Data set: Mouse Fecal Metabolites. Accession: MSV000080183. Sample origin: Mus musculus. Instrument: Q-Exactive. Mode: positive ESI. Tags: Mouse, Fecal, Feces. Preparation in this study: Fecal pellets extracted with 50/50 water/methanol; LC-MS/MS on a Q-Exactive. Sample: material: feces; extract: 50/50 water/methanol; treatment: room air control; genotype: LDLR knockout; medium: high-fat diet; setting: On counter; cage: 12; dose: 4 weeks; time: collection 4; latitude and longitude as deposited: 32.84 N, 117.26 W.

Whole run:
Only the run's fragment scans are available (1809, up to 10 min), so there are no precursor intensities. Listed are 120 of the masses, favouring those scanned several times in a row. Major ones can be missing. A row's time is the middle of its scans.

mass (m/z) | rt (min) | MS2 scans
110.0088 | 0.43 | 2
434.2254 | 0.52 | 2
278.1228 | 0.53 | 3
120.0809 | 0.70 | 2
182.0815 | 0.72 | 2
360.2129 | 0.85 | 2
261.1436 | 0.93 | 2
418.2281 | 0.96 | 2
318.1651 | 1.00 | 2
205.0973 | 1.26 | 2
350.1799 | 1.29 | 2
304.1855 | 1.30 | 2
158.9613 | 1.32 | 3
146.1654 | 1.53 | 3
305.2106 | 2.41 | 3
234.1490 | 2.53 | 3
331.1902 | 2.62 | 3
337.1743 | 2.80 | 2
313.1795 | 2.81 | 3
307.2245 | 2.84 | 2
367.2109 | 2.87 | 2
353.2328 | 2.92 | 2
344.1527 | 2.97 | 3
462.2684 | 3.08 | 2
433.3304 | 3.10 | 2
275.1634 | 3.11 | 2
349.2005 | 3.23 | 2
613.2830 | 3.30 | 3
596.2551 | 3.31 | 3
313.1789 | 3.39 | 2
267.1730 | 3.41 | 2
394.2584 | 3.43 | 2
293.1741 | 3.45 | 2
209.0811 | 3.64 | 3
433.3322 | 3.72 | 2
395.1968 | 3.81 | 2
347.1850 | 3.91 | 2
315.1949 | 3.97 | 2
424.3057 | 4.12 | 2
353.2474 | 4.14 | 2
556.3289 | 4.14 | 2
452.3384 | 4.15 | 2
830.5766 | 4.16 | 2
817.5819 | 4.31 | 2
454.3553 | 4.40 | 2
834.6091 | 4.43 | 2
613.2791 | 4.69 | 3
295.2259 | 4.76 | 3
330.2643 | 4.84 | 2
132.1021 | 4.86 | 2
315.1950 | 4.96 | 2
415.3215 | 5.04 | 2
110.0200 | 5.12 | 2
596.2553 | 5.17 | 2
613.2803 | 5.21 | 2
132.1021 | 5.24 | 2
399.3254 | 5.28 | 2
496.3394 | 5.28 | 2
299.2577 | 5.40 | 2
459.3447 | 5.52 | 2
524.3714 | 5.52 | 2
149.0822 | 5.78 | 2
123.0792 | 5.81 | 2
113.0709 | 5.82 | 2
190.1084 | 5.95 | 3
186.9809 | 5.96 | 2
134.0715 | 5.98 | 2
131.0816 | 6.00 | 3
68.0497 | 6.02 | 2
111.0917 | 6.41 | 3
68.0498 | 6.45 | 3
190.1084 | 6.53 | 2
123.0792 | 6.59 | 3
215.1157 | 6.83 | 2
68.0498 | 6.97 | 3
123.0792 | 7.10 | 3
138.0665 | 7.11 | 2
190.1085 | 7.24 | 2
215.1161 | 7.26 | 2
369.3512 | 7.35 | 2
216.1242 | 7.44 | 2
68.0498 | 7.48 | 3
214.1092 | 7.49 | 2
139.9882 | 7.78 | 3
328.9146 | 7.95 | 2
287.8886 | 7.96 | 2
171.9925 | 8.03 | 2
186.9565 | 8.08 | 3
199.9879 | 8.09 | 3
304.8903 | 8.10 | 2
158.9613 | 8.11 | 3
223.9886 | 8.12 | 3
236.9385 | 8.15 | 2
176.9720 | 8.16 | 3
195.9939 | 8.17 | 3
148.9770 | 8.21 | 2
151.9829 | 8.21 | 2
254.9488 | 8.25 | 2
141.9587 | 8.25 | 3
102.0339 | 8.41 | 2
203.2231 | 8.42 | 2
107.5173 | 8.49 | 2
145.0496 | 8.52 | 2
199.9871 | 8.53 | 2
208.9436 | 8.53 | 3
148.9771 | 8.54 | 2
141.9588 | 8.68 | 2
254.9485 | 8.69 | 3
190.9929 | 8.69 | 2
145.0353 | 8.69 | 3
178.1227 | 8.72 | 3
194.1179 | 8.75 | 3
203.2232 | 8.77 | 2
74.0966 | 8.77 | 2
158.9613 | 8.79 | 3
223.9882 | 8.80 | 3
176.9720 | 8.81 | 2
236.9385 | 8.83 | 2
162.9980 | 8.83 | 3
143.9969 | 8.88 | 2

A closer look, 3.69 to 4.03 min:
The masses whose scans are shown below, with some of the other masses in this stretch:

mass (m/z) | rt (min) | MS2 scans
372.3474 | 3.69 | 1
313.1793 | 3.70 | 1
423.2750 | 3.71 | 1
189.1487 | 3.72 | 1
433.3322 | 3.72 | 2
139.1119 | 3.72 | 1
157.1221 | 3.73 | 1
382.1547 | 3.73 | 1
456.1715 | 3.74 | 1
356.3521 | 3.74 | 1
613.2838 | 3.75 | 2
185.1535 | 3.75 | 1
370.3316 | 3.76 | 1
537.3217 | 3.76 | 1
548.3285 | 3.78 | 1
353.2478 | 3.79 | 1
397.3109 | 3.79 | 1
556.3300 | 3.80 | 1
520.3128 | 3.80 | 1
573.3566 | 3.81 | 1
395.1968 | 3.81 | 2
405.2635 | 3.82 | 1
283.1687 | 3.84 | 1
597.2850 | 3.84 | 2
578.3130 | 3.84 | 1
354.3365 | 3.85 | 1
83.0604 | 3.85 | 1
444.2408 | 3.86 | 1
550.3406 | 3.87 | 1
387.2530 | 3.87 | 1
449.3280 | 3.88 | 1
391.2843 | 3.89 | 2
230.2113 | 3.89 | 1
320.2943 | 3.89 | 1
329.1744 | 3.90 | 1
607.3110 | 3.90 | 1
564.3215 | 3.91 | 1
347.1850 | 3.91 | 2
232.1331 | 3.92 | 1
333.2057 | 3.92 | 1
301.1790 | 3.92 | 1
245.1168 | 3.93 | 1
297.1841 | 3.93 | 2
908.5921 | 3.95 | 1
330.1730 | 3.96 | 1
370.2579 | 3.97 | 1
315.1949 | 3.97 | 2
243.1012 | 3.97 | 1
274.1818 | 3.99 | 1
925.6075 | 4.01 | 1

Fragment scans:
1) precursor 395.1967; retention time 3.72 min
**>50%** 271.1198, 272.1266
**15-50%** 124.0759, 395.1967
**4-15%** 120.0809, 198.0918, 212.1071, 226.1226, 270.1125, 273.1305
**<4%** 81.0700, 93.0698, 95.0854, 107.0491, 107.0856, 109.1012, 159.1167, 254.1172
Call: Tentative composition C23H27N2O4+.
Fragment ions: 395.1967 = C23H27N2O4+ (precursor); 272.1266 = C16H18NO3+; 271.1198 = C16H17NO3+•; 270.1125 = C16H16NO3+; 226.1226 = C15H16NO+; 212.1071 = C14H14NO+; 198.0918 = C13H12NO+; 124.0759 = C7H10NO+; 120.0809 = C8H10N+

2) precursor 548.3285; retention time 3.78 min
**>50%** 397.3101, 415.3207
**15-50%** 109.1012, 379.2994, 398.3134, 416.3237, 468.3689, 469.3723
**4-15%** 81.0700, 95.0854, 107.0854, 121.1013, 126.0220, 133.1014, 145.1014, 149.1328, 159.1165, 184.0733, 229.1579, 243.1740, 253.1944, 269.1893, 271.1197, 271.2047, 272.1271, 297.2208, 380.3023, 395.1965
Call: Tentative composition C27H50NO8S+.

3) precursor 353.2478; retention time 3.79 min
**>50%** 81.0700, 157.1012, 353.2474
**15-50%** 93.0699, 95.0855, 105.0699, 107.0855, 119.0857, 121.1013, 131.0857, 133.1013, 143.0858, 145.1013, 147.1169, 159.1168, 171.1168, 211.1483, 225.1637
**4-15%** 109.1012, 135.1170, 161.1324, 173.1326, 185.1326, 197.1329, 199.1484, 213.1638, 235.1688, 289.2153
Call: Ion formula C24H33O2+; adduct and structure open. Likely class: Steroids and steroid derivatives.
Fragment ions: 353.2474 = C24H33O2+ (precursor); 289.2153 = C19H29O2+; 235.1688 = C15H23O2+; 225.1637 = C17H21+; 213.1638 = C16H21+; 211.1483 = C16H19+; 199.1484 = C15H19+; 197.1329 = C15H17+; 185.1326 = C14H17+; 173.1326 = C13H17+; 171.1168 = C13H15+; 161.1324 = C12H17+; 159.1168 = C12H15+; 157.1012 = C12H13+; 147.1169 = C11H15+; 145.1013 = C11H13+; 143.0858 = C11H11+; 135.1170 = C10H15+; 133.1013 = C10H13+; 131.0857 = C10H11+; 119.0857 = C9H11+; 109.1012 = C8H13+; 107.0855 = C8H11+; 105.0699 = C8H9+; 95.0855 = C7H11+; 93.0699 = C7H9+; 81.0700 = C6H9+

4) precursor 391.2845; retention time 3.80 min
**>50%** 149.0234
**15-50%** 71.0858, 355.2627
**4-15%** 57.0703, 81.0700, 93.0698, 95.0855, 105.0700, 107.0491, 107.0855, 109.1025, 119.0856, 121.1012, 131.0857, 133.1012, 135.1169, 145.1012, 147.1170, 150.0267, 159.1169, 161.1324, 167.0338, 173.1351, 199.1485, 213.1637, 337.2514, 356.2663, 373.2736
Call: Ion formula C24H39O4+; adduct and structure open. Likely class: Steroids and steroid derivatives.
Fragment ions: 373.2736 = C24H37O3+; 355.2627 = C24H35O2+; 337.2514 = C24H33O+; 213.1637 = C16H21+; 199.1485 = C15H19+; 167.0338 = C8H7O4+; 161.1324 = C12H17+; 159.1169 = C12H15+; 149.0234 = C8H5O3+; 147.1170 = C11H15+; 145.1012 = C11H13+; 135.1169 = C10H15+; 133.1012 = C10H13+; 131.0857 = C10H11+; 119.0856 = C9H11+; 107.0855 = C8H11+; 107.0491 = C7H7O+; 105.0700 = C8H9+; 95.0855 = C7H11+; 93.0698 = C7H9+; 81.0700 = C6H9+; 71.0858 = C5H11+; 57.0703 = C4H9+

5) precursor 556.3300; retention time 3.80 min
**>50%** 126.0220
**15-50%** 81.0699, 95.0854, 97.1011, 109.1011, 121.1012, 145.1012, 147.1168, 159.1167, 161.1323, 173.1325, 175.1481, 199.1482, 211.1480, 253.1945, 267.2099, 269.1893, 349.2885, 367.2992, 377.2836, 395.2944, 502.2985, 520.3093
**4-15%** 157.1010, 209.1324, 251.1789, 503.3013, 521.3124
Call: Likely formula C29H49NO7S ([M+H]+, ion C29H50NO7S+). Likely class: Steroids and steroid derivatives.
Fragment ions: 520.3093 = C29H46NO5S+; 502.2985 = C29H44NO4S+; 395.2944 = C27H39O2+; 377.2836 = C27H37O+; 367.2992 = C26H39O+; 349.2885 = C26H37+; 269.1893 = C19H25O+; 267.2099 = C20H27+; 253.1945 = C19H25+; 251.1789 = C19H23+; 211.1480 = C16H19+; 209.1324 = C16H17+; 199.1482 = C15H19+; 175.1481 = C13H19+; 173.1325 = C13H17+; 161.1323 = C12H17+; 159.1167 = C12H15+; 157.1010 = C12H13+; 147.1168 = C11H15+; 145.1012 = C11H13+; 126.0220 = C2H8NO3S+; 109.1011 = C8H13+; 97.1011 = C7H13+; 95.0854 = C7H11+; 81.0699 = C6H9+

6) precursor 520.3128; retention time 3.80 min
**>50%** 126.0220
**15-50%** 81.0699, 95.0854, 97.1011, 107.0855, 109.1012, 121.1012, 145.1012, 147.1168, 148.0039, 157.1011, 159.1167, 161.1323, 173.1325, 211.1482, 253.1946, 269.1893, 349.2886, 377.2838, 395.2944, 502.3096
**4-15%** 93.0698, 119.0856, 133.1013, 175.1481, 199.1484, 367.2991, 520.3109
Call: Comes out with scan 5, and the two masses fit one molecule, C29H49NO7S, as [M+H]+ there and [M+H-2H2O]+ here. Going by this scan only: By mass alone: 173.1325 C13H17+, 161.1323 C12H17+, 159.1167 C12H15+, 157.1011 C12H13+, 147.1168 C11H15+, 145.1012 C11H13+, 133.1013 C10H13+, 119.0856 C9H11+, 109.1012 C8H13+, 107.0855 C8H11+, 97.1011 C7H13+, 95.0854 C7H11+, 93.0698 C7H9+, 81.0699 C6H9+.

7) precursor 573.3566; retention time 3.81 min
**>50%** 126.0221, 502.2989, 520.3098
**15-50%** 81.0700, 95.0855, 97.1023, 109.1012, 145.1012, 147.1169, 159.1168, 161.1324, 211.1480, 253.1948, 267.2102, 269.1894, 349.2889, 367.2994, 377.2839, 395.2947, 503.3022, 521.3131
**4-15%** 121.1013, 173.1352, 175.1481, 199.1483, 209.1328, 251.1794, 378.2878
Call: Comes out with scan 5, and together they fit one molecule, C29H49NO7S, as [M+H]+ there and [M+NH4]+ here. The ion is then C29H53N2O7S+.
Fragment ions: 520.3098 = C29H46NO5S+; 502.2989 = C29H44NO4S+; 367.2994 = C26H39O+; 269.1894 = C19H25O+; 267.2102 = C20H27+; 253.1948 = C19H25+; 211.1480 = C16H19+; 199.1483 = C15H19+; 175.1481 = C13H19+; 173.1352 = C10H21S+; 161.1324 = C12H17+; 159.1168 = C12H15+; 147.1169 = C11H15+; 145.1012 = C11H13+; 126.0221 = C2H8NO3S+; 109.1012 = C8H13+; 97.1023 = C7H13+; 95.0855 = C7H11+; 81.0700 = C6H9+

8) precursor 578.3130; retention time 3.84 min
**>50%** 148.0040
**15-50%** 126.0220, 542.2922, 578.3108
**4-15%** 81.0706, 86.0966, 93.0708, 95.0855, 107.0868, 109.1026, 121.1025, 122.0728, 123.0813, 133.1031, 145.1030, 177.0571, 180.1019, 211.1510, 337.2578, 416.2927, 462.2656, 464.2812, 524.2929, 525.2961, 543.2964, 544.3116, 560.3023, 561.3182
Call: Comes out with scan 5, and together they fit one molecule, C29H49NO7S, as [M+H]+ there and [M+Na]+ here. That would make the ion C29H49NNaO7S+.
Fragment ions: 578.3108 = C29H49NNaO7S+ (precursor); 560.3023 = C29H47NNaO6S+; 211.1510 = C13H23S+; 180.1019 = C10H14NO2+; 126.0220 = C2H8NO3S+; 123.0813 = C8H11O+; 107.0868 = C8H11+; 95.0855 = C7H11+; 93.0708 = C7H9+; 86.0966 = C5H12N+; 81.0706 = C6H9+

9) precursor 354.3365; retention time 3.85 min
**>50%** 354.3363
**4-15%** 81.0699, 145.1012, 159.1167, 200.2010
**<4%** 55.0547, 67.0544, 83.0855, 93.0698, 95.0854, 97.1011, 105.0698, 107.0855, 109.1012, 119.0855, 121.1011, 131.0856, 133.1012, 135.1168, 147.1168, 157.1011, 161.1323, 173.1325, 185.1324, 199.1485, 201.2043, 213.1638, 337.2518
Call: Tentative formulas, best first: C22H44NO2+, score 0.51. If right, neutral C22H43NO2, [M+H]+. Assuming C22H44NO2+: assigned ions: 200.2010 C12H26NO+, 173.1325 C13H17+, 161.1323 C12H17+, 159.1167 C12H15+, 147.1168 C11H15+, 145.1012 C11H13+, 135.1168 C10H15+, 133.1012 C10H13+, 131.0856 C10H11+, 119.0855 C9H11+, 109.1012 C8H13+, 107.0855 C8H11+, 105.0698 C8H9+, 97.1011 C7H13+, 95.0854 C7H11+, 93.0698 C7H9+, 83.0855 C6H11+, 81.0699 C6H9+, 67.0544 C5H7+, 55.0547 C4H7+.

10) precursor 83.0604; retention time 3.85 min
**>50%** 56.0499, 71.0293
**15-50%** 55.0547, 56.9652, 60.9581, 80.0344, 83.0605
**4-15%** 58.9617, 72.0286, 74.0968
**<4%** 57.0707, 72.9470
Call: Ion formula C4H7N2+; adduct and structure open. This scan alone may not settle the call.

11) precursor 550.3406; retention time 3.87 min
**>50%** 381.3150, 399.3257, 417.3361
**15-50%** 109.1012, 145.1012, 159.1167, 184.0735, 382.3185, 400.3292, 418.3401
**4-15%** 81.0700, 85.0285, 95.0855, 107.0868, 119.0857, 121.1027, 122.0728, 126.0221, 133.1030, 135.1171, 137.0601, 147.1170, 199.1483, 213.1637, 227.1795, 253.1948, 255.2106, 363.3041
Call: Likely formula C27H48O8S ([M+NH4]+, ion C27H52NO8S+).

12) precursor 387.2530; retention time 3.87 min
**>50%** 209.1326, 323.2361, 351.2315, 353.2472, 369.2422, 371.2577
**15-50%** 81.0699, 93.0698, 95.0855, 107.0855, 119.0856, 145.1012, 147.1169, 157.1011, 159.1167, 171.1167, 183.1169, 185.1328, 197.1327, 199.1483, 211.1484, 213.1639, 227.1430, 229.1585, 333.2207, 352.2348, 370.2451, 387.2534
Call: Ion formula C24H35O4+; adduct and structure open. Likely class: Steroids and steroid derivatives.
Fragment ions: 387.2534 = C24H35O4+ (precursor); 369.2422 = C24H33O3+; 351.2315 = C24H31O2+; 333.2207 = C24H29O+; 323.2361 = C23H31O+; 229.1585 = C16H21O+; 227.1430 = C16H19O+; 213.1639 = C16H21+; 211.1484 = C16H19+; 209.1326 = C16H17+; 199.1483 = C15H19+; 197.1327 = C15H17+; 185.1328 = C14H17+; 183.1169 = C14H15+; 171.1167 = C13H15+; 159.1167 = C12H15+; 157.1011 = C12H13+; 147.1169 = C11H15+; 145.1012 = C11H13+; 119.0856 = C9H11+; 107.0855 = C8H11+; 95.0855 = C7H11+; 93.0698 = C7H9+; 81.0699 = C6H9+

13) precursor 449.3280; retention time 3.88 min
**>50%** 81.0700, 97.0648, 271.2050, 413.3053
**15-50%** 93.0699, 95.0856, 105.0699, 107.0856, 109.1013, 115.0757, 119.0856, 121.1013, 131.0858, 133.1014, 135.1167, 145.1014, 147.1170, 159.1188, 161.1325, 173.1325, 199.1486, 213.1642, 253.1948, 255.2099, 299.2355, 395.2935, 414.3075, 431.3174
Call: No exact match. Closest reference: cholic acid, CC(CCC(=O)O)C1CCC2C3C(O)CC4CC(O)CCC4(C)C3CC(O)C12C ([M+H-H2O]+ 391.2843), shifted by +58.0419 (+C3H6O). That gives C27H45O5+. Treat the relationship as a lead only.
Fragment ions: 431.3174 = C27H43O4+; 413.3053 = C27H41O3+; 395.2935 = C27H39O2+; 299.2355 = C21H31O+; 271.2050 = C19H27O+; 213.1642 = C16H21+; 199.1486 = C15H19+; 173.1325 = C13H17+; 161.1325 = C12H17+; 147.1170 = C11H15+; 145.1014 = C11H13+; 135.1167 = C10H15+; 133.1014 = C10H13+; 131.0858 = C10H11+; 119.0856 = C9H11+; 109.1013 = C8H13+; 107.0856 = C8H11+; 105.0699 = C8H9+; 95.0856 = C7H11+; 93.0699 = C7H9+; 81.0700 = C6H9+

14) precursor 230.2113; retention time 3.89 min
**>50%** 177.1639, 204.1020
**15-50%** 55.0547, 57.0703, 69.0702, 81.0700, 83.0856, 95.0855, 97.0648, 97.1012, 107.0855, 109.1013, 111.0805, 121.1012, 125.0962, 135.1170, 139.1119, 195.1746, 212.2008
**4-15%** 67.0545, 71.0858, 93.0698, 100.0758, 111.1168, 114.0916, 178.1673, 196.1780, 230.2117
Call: Likely formula C13H27NO2 ([M+H]+, ion C13H28NO2+). Likely class: Fatty Acyls.
Fragment ions: 230.2117 = C13H28NO2+ (precursor); 212.2008 = C13H26NO+; 195.1746 = C13H23O+; 177.1639 = C13H21+; 135.1170 = C10H15+; 125.0962 = C8H13O+; 114.0916 = C6H12NO+; 111.1168 = C8H15+; 111.0805 = C7H11O+; 109.1013 = C8H13+; 107.0855 = C8H11+; 100.0758 = C5H10NO+; 97.1012 = C7H13+; 97.0648 = C6H9O+; 95.0855 = C7H11+; 93.0698 = C7H9+; 83.0856 = C6H11+; 81.0700 = C6H9+; 71.0858 = C5H11+; 69.0702 = C5H9+; 67.0545 = C5H7+; 57.0703 = C4H9+; 55.0547 = C4H7+
Ranked candidates for C13H27NO2 [M+H]+: NC(=O)CCCCCCCCCCCCO (in silico) 0.07; 13-amino-tridecanoic acid, NCCCCCCCCCCCCC(=O)O 0.05; 12-aminotridecanoic acid, CC(N)CCCCCCCCCCC(=O)O 0.05; something else 0.83

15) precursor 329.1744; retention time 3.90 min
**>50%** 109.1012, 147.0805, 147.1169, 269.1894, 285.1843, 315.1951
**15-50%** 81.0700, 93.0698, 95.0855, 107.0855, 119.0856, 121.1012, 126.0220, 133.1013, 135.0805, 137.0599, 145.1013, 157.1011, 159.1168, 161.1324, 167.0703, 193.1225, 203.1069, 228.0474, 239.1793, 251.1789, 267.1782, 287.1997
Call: Ion formula C20H25O4+; adduct and structure open.
Fragment ions: 285.1843 = C19H25O2+; 251.1789 = C19H23+; 239.1793 = C18H23+; 203.1069 = C13H15O2+; 193.1225 = C12H17O2+; 167.0703 = C9H11O3+; 161.1324 = C12H17+; 159.1168 = C12H15+; 157.1011 = C12H13+; 147.1169 = C11H15+; 147.0805 = C10H11O+; 145.1013 = C11H13+; 137.0599 = C8H9O2+; 135.0805 = C9H11O+; 133.1013 = C10H13+; 119.0856 = C9H11+; 109.1012 = C8H13+; 107.0855 = C8H11+; 95.0855 = C7H11+; 93.0698 = C7H9+; 81.0700 = C6H9+

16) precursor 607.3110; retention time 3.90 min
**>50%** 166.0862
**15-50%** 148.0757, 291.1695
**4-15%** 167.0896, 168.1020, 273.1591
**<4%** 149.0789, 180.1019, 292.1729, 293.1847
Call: Tentative composition C33H43N4O7+. Likely class: Tetrapyrroles and derivatives.
Fragment ions: 291.1695 = C16H23N2O3+; 273.1591 = C16H21N2O2+; 168.1020 = C9H14NO2+; 166.0862 = C9H12NO2+; 148.0757 = C9H10NO+

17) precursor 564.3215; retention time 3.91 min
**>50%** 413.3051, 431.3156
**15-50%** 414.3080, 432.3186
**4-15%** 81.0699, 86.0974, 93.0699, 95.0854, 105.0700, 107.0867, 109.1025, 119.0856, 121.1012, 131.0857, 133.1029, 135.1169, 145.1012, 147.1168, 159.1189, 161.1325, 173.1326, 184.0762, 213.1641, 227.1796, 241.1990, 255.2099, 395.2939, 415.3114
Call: Likely formula C27H46O9S ([M+NH4]+, ion C27H50NO9S+).

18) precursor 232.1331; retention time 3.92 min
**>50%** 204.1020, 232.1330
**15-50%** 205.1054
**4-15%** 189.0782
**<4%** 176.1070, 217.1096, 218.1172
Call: Ion formula C14H18NO2+; adduct and structure open.
Fragment ions: 232.1330 = C14H18NO2+ (precursor); 204.1020 = C12H14NO2+

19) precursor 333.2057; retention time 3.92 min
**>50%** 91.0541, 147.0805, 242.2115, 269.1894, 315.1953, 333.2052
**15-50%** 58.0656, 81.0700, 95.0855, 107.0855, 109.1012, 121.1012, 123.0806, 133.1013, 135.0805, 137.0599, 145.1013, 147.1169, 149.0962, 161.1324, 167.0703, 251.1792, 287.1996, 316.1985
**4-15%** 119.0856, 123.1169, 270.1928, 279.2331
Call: Likely formula C20H28O4 ([M+H]+, ion C20H29O4+).
Fragment ions: 333.2052 = C20H29O4+ (precursor); 315.1953 = C20H27O3+; 287.1996 = C19H27O2+; 269.1894 = C19H25O+; 251.1792 = C19H23+; 167.0703 = C9H11O3+; 161.1324 = C12H17+; 149.0962 = C10H13O+; 147.1169 = C11H15+; 147.0805 = C10H11O+; 145.1013 = C11H13+; 137.0599 = C8H9O2+; 135.0805 = C9H11O+; 133.1013 = C10H13+; 123.1169 = C9H15+; 123.0806 = C8H11O+; 119.0856 = C9H11+; 109.1012 = C8H13+; 107.0855 = C8H11+; 95.0855 = C7H11+; 91.0541 = C7H7+; 81.0700 = C6H9+
Ranked candidates for C20H28O4 [M+H]+: C=C1C(=O)C23CCC4C(C)(C(=O)O)CCCC4(C)C2CCC1(O)C3 0.07; CC(C)(O)c1ccc2c(c1)C(O)CC1C(C)(C(=O)O)CCCC21C 0.07; 9-Hydroxy-15-oxokaur-16-en-19-oic acid, C=C1C(=O)C23CCC4C(C)(C(=O)O)CCCC4(C)C2(O)CCC1C3 0.07; C=C1C(=O)C23CCC4C(C)(C(=O)O)CCCC4(C)C2C(O)CC1C3 0.04; CC1(C(=O)O)CCCC2(C)C3CCC4(O)CC3(C=C4C=O)CCC12 0.03; something else 0.72

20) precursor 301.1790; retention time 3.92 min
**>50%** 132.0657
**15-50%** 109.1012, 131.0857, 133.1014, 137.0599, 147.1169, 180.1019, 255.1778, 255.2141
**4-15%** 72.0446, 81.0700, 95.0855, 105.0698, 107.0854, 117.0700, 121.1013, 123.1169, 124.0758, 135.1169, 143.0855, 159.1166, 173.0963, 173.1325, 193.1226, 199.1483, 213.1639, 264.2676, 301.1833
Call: Ion formula C19H25O3+; adduct and structure open. This scan alone may not settle the call.

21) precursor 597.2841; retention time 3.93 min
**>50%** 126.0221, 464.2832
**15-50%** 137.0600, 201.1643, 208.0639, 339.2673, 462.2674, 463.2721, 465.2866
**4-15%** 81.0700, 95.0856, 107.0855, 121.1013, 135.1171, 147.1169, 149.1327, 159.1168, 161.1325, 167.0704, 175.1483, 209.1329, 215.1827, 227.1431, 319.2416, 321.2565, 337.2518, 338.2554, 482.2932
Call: Likely Taurochenodeoxycholic acid 3-sulfate, CC(CCC(=O)NCCS(=O)(=O)O)C1CCC2C3C(O)CC4CC(OS(=O)(=O)O)CCC4(C)C3CCC12C or a close isomer (C26H45NO9S2, [M+NH4]+). Likely class: Steroids and steroid derivatives.
Fragment ions: 463.2721 = C23H43O7S+; 339.2673 = C24H35O+; 338.2554 = C16H36NO6+; 227.1431 = C16H19O+; 215.1827 = C13H27S+; 208.0639 = C7H14NO4S+; 201.1643 = C15H21+; 175.1483 = C13H19+; 167.0704 = C9H11O3+; 161.1325 = C12H17+; 159.1168 = C12H15+; 149.1327 = C11H17+; 147.1169 = C11H15+; 137.0600 = C8H9O2+; 135.1171 = C10H15+; 126.0221 = C2H8NO3S+; 107.0855 = C8H11+; 95.0856 = C7H11+; 81.0700 = C6H9+
Ranked candidates for C26H45NO9S2 [M+NH4]+: Taurochenodeoxycholic acid 3-sulfate, CC(CCC(=O)NCCS(=O)(=O)O)C1CCC2C3C(O)CC4CC(OS(=O)(=O)O)CCC4(C)C3CCC12C 0.37; Taurochenodeoxycholic acid 7-sulfate, CC(CCC(=O)NCCS(=O)(=O)O)C1CCC2C3C(OS(=O)(=O)O)CC4CC(O)CCC4(C)C3CCC12C 0.12; taurodeoxycholic acid 3-sulfate, CC(CCC(=O)NCCS(=O)(=O)O)C1CCC2C3CCC4CC(OS(=O)(=O)O)CCC4(C)C3CC(O)C12C 0.09; something else 0.42

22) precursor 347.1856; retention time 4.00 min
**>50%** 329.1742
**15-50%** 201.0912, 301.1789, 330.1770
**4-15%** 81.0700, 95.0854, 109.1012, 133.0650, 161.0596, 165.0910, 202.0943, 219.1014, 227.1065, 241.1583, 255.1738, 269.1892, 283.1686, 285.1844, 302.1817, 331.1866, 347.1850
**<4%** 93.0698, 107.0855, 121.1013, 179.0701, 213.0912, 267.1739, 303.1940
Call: Ion formula C20H27O5+; adduct and structure open. Likely class: Prenol lipids.
Fragment ions: 347.1850 = C20H27O5+ (precursor); 329.1742 = C20H25O4+; 301.1789 = C19H25O3+; 285.1844 = C19H25O2+; 283.1686 = C19H23O2+; 269.1892 = C19H25O+; 255.1738 = C18H23O+; 241.1583 = C17H21O+; 227.1065 = C15H15O2+; 219.1014 = C13H15O3+; 201.0912 = C13H13O2+; 165.0910 = C10H13O2+; 161.0596 = C10H9O2+; 133.0650 = C9H9O+; 109.1012 = C8H13+; 95.0854 = C7H11+; 81.0700 = C6H9+

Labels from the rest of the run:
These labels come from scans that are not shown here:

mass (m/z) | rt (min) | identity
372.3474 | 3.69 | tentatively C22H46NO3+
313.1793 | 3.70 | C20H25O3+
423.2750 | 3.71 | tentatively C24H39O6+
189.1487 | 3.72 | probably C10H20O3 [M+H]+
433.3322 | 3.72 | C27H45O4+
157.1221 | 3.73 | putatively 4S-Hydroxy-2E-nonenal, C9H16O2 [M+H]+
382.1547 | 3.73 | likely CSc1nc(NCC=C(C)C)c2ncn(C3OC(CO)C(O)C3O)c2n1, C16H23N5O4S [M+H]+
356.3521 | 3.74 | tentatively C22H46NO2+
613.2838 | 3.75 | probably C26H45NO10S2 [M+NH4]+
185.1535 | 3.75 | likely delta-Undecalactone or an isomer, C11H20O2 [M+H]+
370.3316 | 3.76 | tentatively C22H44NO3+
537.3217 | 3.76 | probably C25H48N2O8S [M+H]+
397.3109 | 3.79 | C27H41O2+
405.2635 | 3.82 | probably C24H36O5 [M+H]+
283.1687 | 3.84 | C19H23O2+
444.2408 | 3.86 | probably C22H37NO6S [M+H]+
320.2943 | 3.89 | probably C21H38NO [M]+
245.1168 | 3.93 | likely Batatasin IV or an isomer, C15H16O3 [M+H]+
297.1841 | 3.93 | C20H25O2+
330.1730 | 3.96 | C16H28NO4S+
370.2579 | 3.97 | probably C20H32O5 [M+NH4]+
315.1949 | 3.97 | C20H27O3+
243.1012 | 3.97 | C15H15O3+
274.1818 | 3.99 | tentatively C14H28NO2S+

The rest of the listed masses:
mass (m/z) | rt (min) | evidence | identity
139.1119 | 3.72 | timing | probably [M+H-H2O]+ of the molecule that gives 157.1221 (putatively 4S-Hydroxy-2E-nonenal)
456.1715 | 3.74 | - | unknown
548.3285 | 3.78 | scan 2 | tentatively C27H50NO8S+
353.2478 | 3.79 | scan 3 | C24H33O2+
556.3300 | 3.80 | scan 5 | probably C29H49NO7S [M+H]+
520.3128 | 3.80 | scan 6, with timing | probably [M+H-2H2O]+ of the molecule that gives 556.3300 (C29H49NO7S)
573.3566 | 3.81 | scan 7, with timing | probably [M+NH4]+ of the molecule that gives 556.3300 (C29H49NO7S)
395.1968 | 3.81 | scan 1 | tentatively C23H27N2O4+
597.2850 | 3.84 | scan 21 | likely Taurochenodeoxycholic acid 3-sulfate or an isomer, C26H45NO9S2 [M+NH4]+
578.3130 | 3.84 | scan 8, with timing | probably [M+Na]+ of the molecule that gives 556.3300 (C29H49NO7S)
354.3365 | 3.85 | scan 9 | unknown
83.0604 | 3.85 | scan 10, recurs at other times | probably C4H7N2+ (perhaps background, or a peak's tail)
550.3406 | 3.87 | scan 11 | probably C27H48O8S [M+NH4]+
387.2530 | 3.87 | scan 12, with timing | probably [M+H-H2O]+ of the molecule that gives 405.2635 (C24H36O5)
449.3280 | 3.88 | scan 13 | C27H45O5+
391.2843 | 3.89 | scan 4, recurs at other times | C24H39O4+ (perhaps background, or a peak's tail)
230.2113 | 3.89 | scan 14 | probably C13H27NO2 [M+H]+
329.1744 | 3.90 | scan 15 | C20H25O4+
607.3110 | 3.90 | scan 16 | tentatively C33H43N4O7+
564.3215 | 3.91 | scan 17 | probably C27H46O9S [M+NH4]+
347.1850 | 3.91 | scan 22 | C20H27O5+
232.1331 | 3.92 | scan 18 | C14H18NO2+
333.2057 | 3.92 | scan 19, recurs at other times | probably C20H28O4 [M+H]+ (perhaps background, or a peak's tail)
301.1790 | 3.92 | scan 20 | probably C19H25O3+
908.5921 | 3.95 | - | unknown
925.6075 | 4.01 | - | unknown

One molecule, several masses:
- At 3.73 min, 2 masses probably come from one molecule, putatively 4S-Hydroxy-2E-nonenal (C9H16O2): 157.1221 [M+H]+ and 139.1119 [M+H-H2O]+.
- At 3.80 min, 4 masses probably come from one molecule, C29H49NO7S: 556.3300 [M+H]+, 578.3130 [M+Na]+, 573.3566 [M+NH4]+ and 520.3128 [M+H-2H2O]+.
- At 3.82 min, 2 masses probably come from one molecule, C24H36O5: 405.2635 [M+H]+ and 387.2530 [M+H-H2O]+.